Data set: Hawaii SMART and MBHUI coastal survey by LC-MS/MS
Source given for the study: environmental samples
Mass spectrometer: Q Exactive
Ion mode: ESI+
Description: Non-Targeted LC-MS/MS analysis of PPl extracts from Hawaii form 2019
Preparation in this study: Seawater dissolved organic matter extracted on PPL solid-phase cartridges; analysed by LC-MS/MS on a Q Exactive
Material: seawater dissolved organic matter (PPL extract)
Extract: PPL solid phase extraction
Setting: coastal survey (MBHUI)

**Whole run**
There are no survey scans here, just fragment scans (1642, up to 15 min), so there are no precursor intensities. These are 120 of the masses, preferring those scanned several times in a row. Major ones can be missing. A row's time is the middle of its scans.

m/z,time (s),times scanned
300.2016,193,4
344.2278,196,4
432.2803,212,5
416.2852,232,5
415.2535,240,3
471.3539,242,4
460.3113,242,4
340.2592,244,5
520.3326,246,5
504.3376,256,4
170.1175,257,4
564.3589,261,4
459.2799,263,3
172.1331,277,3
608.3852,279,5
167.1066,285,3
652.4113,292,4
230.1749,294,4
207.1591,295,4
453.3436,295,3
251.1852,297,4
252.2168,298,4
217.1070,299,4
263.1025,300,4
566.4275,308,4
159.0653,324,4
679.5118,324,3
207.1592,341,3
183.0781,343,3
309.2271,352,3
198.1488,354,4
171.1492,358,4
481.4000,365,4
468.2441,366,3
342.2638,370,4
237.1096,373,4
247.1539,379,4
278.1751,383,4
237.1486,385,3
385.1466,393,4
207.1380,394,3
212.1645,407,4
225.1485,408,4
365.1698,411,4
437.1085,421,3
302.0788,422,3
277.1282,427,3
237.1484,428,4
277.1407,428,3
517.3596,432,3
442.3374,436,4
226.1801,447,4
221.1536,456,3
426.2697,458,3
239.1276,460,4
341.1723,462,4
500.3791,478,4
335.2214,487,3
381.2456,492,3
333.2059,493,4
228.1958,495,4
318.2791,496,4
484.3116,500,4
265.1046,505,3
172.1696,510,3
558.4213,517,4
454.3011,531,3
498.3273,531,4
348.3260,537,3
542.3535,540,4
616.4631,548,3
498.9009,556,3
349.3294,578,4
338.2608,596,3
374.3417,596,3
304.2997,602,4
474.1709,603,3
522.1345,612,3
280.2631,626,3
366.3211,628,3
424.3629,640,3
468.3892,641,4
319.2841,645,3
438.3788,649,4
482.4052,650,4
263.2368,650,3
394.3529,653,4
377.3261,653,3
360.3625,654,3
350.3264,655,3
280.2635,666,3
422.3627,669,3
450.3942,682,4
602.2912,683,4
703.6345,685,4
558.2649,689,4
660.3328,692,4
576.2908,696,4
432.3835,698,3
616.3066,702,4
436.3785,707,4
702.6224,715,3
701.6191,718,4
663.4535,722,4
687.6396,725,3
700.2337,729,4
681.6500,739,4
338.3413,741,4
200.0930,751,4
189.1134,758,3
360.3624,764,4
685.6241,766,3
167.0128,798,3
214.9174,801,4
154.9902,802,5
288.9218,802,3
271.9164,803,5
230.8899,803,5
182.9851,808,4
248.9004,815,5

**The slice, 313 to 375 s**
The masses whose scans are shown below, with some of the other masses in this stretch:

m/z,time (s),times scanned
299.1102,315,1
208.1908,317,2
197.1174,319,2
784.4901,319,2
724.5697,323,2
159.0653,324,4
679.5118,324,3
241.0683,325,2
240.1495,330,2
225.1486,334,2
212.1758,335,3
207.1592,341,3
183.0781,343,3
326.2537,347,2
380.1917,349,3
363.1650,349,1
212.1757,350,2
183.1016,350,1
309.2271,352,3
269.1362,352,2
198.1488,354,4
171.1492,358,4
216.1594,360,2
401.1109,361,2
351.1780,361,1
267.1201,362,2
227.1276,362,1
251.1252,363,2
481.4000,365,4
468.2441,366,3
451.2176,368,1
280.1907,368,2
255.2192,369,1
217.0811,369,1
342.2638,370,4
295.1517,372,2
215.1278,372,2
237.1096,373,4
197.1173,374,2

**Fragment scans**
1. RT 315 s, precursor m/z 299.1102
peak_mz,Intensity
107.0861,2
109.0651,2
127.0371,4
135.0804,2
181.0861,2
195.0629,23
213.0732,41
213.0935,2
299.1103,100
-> Tentatively 3R-[3R-(3R-Hydroxybutyryloxy)-butyryloxy)buteric acid, CC(O)CC(=O)OC(C)CC(=O)OC(C)CC(=O)O (C12H20O7, [M+Na]+). (p = 0.68).
Ranked candidates for C12H20O7 [M+Na]+:
3R-[3R-(3R-Hydroxybutyryloxy)-butyryloxy)buteric acid, CC(O)CC(=O)OC(C)CC(=O)OC(C)CC(=O)O 68%
something else 32%
Assigned peaks:
107.0861: C8H11+
109.0651: C7H9O+
127.0371: C4H8NaO3+
135.0804: C9H11O+
181.0861: C10H13O3+
195.0629: C8H12NaO4+
213.0732: C8H14NaO5+ loss of C4H6O2
299.1103: C12H20NaO7+ precursor

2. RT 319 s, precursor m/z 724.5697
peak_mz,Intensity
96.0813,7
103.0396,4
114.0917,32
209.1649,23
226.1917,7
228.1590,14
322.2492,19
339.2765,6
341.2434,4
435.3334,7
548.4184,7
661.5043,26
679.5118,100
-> By mass alone: 114.0917 C6H12NO+, 96.0813 C6H10N+.

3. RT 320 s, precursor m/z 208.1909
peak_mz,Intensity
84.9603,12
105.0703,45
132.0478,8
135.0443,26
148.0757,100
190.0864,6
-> Best ion formula, uncertain: C10H26NO3+. This spectrum alone may not be enough to confirm it.

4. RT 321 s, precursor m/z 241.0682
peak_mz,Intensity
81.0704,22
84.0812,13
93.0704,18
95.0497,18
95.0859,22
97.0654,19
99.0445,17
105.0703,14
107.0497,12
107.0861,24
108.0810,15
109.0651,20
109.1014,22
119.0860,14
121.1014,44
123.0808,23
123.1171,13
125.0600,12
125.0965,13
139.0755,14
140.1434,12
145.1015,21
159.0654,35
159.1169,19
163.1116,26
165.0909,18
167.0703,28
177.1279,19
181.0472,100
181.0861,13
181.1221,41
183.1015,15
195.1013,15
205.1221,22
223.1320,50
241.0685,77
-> Losses from the precursor: C2H4O2 to 181.0472. By mass alone: 125.0600 C7H9O2+, 109.0651 C7H9O+, 99.0445 C5H7O2+, 97.0654 C6H9O+, 95.0497 C6H7O+, 81.0704 C6H9+.

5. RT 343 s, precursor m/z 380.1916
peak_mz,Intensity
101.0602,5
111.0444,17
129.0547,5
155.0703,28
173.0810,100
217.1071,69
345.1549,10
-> Likely O=C(O)CCCCC(=O)OCCOCCOC(=O)CCCCC(=O)O (C16H26O9, [M+NH4]+). (p = 0.79).
Ranked candidates for C16H26O9 [M+NH4]+:
O=C(O)CCCCC(=O)OCCOCCOC(=O)CCCCC(=O)O 79%
something else 21%
Assigned peaks:
101.0602: C5H9O2+ (piece *CCCCC(=O)O)
111.0444: C6H7O2+
129.0547: C6H9O3+ (piece *C(=O)CCCCC(=O)O)
155.0703: C8H11O3+
173.0810: C8H13O4+ (piece *CCOC(=O)CCCCC(=O)O)
217.1071: C10H17O5+ (piece *CCOCCOC(=O)CCCCC(=O)O)
345.1549: C16H25O8+ loss of H2O + NH3

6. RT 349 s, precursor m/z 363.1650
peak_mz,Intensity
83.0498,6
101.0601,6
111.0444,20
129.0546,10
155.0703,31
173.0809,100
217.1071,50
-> Appears at about the same time as scan 5, and the two masses fit one molecule, C16H26O9, as [M+NH4]+ there and [M+H]+ here. Tentatively O=C(O)CCCCC(=O)OCCOCCOC(=O)CCCCC(=O)O (C16H26O9, [M+H]+). (p = 0.56).
Ranked candidates for C16H26O9 [M+H]+:
O=C(O)CCCCC(=O)OCCOCCOC(=O)CCCCC(=O)O 56%
something else 44%
Assigned peaks:
83.0498: C5H7O+
101.0601: C5H9O2+
111.0444: C6H7O2+
129.0546: C6H9O3+
155.0703: C8H11O3+
173.0809: C8H13O4+
217.1071: C10H17O5+

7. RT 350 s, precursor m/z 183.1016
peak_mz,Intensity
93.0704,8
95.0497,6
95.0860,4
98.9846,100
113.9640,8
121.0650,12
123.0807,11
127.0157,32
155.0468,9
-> Ion formula C10H15O3+; adduct and structure open. Much of the strong signal is not assigned to this ion.

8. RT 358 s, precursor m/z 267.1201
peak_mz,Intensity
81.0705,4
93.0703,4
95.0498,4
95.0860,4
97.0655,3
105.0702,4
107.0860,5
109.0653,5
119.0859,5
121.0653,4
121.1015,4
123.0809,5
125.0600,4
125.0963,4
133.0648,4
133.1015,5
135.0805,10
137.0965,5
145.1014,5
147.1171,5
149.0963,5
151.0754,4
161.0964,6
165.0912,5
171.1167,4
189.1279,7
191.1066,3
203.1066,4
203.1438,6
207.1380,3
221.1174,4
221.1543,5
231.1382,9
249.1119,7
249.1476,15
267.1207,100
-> Best ion formula, uncertain: C12H20NaO5+. This spectrum alone may not be enough to confirm it. (p = 0.63).
Assigned peaks:
81.0705: C6H9+
93.0703: C7H9+
95.0498: C6H7O+
95.0860: C7H11+
97.0655: C6H9O+
105.0702: C8H9+
107.0860: C8H11+
109.0653: C7H9O+
119.0859: C9H11+
121.0653: C8H9O+
121.1015: C9H13+
123.0809: C8H11O+
125.0600: C7H9O2+
125.0963: C8H13O+
133.0648: C9H9O+
133.1015: C10H13+
135.0805: C9H11O+
137.0965: C9H13O+
145.1014: C11H13+
147.1171: C11H15+
149.0963: C10H13O+
151.0754: C9H11O2+
161.0964: C11H13O+
165.0912: C10H13O2+
191.1066: C12H15O2+
267.1207: C12H20NaO5+ precursor

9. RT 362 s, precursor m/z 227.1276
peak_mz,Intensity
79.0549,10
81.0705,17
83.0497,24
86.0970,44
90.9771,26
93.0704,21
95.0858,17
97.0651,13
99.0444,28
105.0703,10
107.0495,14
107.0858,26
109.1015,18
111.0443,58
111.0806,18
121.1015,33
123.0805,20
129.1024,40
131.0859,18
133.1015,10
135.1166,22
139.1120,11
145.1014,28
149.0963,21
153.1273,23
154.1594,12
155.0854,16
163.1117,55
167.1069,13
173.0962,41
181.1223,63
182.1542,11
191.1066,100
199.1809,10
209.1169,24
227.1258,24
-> Losses from the precursor: 2 H2O to 191.1066, CH2O2 to 181.1223, 3 H2O to 173.0962, CH2O2 + H2O to 163.1117. By mass alone: 149.0963 C10H13O+, 139.1120 C9H15O+, 133.1015 C10H13+, 123.0805 C8H11O+, 121.1015 C9H13+, 111.0806 C7H11O+, 111.0443 C6H7O2+, 109.1015 C8H13+, 107.0858 C8H11+, 107.0495 C7H7O+, 105.0703 C8H9+, 99.0444 C5H7O2+, 97.0651 C6H9O+, 95.0858 C7H11+, 93.0704 C7H9+, 86.0970 C5H12N+, 83.0497 C5H7O+, 81.0705 C6H9+, 79.0549 C6H7+.

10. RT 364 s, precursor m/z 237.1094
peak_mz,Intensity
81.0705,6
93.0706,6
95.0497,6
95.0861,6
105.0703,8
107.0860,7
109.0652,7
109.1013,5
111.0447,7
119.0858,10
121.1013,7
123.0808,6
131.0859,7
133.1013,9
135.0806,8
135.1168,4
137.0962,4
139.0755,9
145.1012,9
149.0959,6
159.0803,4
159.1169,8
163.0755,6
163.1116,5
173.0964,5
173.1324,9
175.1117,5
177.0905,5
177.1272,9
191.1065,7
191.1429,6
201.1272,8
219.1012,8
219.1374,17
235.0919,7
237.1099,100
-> Best ion formula, uncertain: C11H18NaO4+. (p = 0.59).
Assigned peaks:
81.0705: C6H9+
93.0706: C7H9+
95.0497: C6H7O+
95.0861: C7H11+
105.0703: C8H9+
107.0860: C8H11+
109.0652: C7H9O+
109.1013: C8H13+
111.0447: C6H7O2+
119.0858: C9H11+
121.1013: C9H13+
123.0808: C8H11O+
131.0859: C10H11+
133.1013: C10H13+
135.0806: C9H11O+
135.1168: C10H15+
137.0962: C9H13O+
139.0755: C8H11O2+ loss of C3H7NaO2
145.1012: C11H13+
149.0959: C10H13O+
159.0803: C11H11O+
163.0755: C10H11O2+
163.1116: C11H15O+
237.1099: C11H18NaO4+ precursor

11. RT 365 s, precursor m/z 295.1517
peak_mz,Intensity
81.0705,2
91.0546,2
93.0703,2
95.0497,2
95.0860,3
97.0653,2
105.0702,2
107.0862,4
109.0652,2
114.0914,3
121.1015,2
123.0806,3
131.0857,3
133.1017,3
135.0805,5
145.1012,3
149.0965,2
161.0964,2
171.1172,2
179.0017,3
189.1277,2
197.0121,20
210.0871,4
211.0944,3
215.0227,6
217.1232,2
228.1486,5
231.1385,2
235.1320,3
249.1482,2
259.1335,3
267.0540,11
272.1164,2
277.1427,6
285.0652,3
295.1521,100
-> Best ion formula, uncertain: C14H24NaO5+. This spectrum alone may not be enough to confirm it.

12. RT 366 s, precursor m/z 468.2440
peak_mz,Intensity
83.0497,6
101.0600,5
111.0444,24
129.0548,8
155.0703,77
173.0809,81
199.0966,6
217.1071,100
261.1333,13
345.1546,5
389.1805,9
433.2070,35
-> Likely formula C20H34O11 ([M+NH4]+, ion C20H38NO11+). (p = 0.97). Class: Carboxylic acids and derivatives.
Ranked candidates for C20H34O11 [M+NH4]+:
O=C(O)CCCCC(=O)OCCOCCOCCOCCOC(=O)CCCCC(=O)O 7%
O=C(CCCCC(=O)OCCOCCOC(=O)CCCCC(=O)OCCO)OCCO (in silico) 5%
something else 88%
Assigned peaks:
83.0497: C5H7O+
101.0600: C5H9O2+
111.0444: C6H7O2+
129.0548: C6H9O3+
155.0703: C8H11O3+
173.0809: C8H13O4+
199.0966: C10H15O4+
217.1071: C10H17O5+
261.1333: C12H21O6+
389.1805: C18H29O9+
433.2070: C20H33O10+ loss of H2O + NH3

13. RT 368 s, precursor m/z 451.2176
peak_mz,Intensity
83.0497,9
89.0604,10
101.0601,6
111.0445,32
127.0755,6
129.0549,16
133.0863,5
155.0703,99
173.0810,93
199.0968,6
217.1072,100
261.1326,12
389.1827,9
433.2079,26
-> Elutes with scan 12, and the two masses fit one molecule, C20H34O11, as [M+NH4]+ there and [M+H]+ here. The ion is then C20H35O11+.
Ranked candidates for C20H34O11 [M+H]+:
O=C(O)CCCCC(=O)OCCOCCOC(=O)CCCCC(=O)OCCOCCO (in silico) 8%
O=C(CCCCC(=O)OCCOCCOC(=O)CCCCC(=O)OCCO)OCCO (in silico) 6%
something else 86%
Assigned peaks:
83.0497: C5H7O+
89.0604: C4H9O2+
101.0601: C5H9O2+
111.0445: C6H7O2+
127.0755: C7H11O2+
129.0549: C6H9O3+
133.0863: C6H13O3+
155.0703: C8H11O3+
173.0810: C8H13O4+
199.0968: C10H15O4+
217.1072: C10H17O5+
389.1827: C18H29O9+ loss of C2H6O2
433.2079: C20H33O10+ loss of H2O

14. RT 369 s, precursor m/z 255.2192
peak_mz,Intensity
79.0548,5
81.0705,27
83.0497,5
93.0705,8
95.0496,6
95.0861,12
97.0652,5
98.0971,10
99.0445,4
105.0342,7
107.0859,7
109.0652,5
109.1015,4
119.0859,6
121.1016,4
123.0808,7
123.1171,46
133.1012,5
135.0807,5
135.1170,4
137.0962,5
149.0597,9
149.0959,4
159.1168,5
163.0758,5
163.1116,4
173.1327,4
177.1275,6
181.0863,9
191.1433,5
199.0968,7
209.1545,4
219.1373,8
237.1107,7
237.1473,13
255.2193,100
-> By mass alone: 98.0971 C6H12N+.

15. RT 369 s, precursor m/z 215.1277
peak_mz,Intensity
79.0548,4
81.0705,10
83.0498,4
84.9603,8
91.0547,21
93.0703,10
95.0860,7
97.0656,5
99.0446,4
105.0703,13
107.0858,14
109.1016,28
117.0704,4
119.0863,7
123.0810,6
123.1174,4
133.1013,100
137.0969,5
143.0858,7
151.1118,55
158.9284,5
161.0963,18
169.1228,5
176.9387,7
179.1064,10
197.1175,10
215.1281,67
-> Tentatively the lipid FA 11:2;O2 (C11H18O4, [M+H]+). (p = 0.60).
Assigned peaks:
79.0548: C6H7+
81.0705: C6H9+
83.0498: C5H7O+
91.0547: C7H7+
93.0703: C7H9+
95.0860: C7H11+
97.0656: C6H9O+
99.0446: C5H7O2+
105.0703: C8H9+
107.0858: C8H11+
109.1016: C8H13+
117.0704: C9H9+
119.0863: C9H11+
123.0810: C8H11O+ loss of C3H8O3
123.1174: C9H15+ loss of C2H4O4
133.1013: C10H13+
137.0969: C9H13O+ loss of C2H6O3
143.0858: C11H11+
151.1118: C10H15O+ loss of CH2O2 + H2O
161.0963: C11H13O+ loss of 3 H2O
169.1228: C10H17O2+ loss of CH2O2
179.1064: C11H15O2+ loss of 2 H2O
197.1175: C11H17O3+ loss of H2O
215.1281: C11H19O4+ precursor

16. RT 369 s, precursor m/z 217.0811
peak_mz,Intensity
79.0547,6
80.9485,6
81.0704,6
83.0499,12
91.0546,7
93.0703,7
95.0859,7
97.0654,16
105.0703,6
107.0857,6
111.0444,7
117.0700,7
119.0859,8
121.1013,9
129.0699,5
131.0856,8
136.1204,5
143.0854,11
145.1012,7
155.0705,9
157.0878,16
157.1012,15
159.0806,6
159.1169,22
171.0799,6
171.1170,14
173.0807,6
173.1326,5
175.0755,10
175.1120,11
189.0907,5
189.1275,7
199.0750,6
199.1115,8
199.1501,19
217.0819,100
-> By mass alone: 157.1012 C12H13+, 143.0854 C11H11+, 131.0856 C10H11+, 129.0699 C10H9+, 117.0700 C9H9+, 111.0444 C6H7O2+, 105.0703 C8H9+, 91.0546 C7H7+, 83.0499 C5H7O+, 79.0547 C6H7+.

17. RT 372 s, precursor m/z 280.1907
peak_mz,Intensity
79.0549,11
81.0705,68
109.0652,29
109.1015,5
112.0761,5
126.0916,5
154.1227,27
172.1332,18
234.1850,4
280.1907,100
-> Ion formula C16H26NO3+; adduct and structure open. (p = 0.99).
Assigned peaks:
79.0549: C6H7+
81.0705: C6H9+
109.0652: C7H9O+
109.1015: C8H13+
112.0761: C6H10NO+
126.0916: C7H12NO+
154.1227: C9H16NO+
172.1332: C9H18NO2+
280.1907: C16H26NO3+ precursor

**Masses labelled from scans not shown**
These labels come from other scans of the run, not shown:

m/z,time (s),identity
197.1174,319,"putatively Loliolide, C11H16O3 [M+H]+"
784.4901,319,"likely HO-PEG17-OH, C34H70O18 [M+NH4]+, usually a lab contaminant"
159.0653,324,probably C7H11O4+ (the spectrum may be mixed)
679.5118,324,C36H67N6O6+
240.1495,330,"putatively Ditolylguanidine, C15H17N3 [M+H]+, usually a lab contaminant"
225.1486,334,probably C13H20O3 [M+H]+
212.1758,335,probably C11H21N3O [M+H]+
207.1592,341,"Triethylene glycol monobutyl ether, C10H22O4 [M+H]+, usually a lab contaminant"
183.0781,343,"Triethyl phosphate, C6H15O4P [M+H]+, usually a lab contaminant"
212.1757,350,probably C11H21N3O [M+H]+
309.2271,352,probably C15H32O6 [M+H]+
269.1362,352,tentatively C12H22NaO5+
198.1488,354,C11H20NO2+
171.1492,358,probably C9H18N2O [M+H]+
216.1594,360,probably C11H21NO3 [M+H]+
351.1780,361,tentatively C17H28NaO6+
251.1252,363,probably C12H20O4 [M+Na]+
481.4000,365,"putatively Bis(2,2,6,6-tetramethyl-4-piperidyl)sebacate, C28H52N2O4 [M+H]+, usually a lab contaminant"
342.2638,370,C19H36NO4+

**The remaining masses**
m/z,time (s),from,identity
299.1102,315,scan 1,"tentatively 3R-[3R-(3R-Hydroxybutyryloxy)-butyryloxy)buteric acid, C12H20O7 [M+Na]+"
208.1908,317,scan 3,tentatively C10H26NO3+
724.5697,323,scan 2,not assigned
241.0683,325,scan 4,not assigned
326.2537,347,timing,probably [M+NH4]+ of the molecule that gives 309.2271 (C15H32O6)
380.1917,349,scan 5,"likely O=C(O)CCCCC(=O)OCCOCCOC(=O)CCCCC(=O)O, C16H26O9 [M+NH4]+, usually a lab contaminant"
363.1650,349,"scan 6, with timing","probably [M+H]+ of the molecule that gives 380.1917 (likely O=C(O)CCCCC(=O)OCCOCCOC(=O)CCCCC(=O)O), usually a lab contaminant"
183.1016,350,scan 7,probably C10H15O3+ (the spectrum may be mixed)
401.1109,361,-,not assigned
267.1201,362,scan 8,tentatively C12H20NaO5+
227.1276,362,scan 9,not assigned
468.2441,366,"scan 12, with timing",probably [M+NH4]+ of the molecule that gives 451.2176 (C20H34O11)
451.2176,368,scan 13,probably C20H34O11 [M+H]+
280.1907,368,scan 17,C16H26NO3+
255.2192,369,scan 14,not assigned
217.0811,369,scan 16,not assigned
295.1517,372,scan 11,tentatively C14H24NaO5+
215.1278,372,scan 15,"tentatively FA 11:2;O2, C11H18O4 [M+H]+"
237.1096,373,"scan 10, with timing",probably [M+Na]+ of the molecule that gives 215.1278 (tentatively FA 11:2;O2)
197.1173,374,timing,probably [M+H-H2O]+ of the molecule that gives 215.1278 (tentatively FA 11:2;O2)

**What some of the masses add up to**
- At 349 s, 2 masses probably come from one molecule, likely O=C(O)CCCCC(=O)OCCOCCOC(=O)CCCCC(=O)O (C16H26O9), usually a lab contaminant: 380.1917 [M+NH4]+ and 363.1650 [M+H]+.
- At 352 s, 2 masses probably come from one molecule, C15H32O6: 309.2271 [M+H]+ and 326.2537 [M+NH4]+.
- At 368 s, 2 masses probably come from one molecule, C20H34O11: 451.2176 [M+H]+ and 468.2441 [M+NH4]+.
- At 372 s, 3 masses probably come from one molecule, tentatively FA 11:2;O2 (C11H18O4): 215.1278 [M+H]+, 237.1096 [M+Na]+ and 197.1173 [M+H-H2O]+.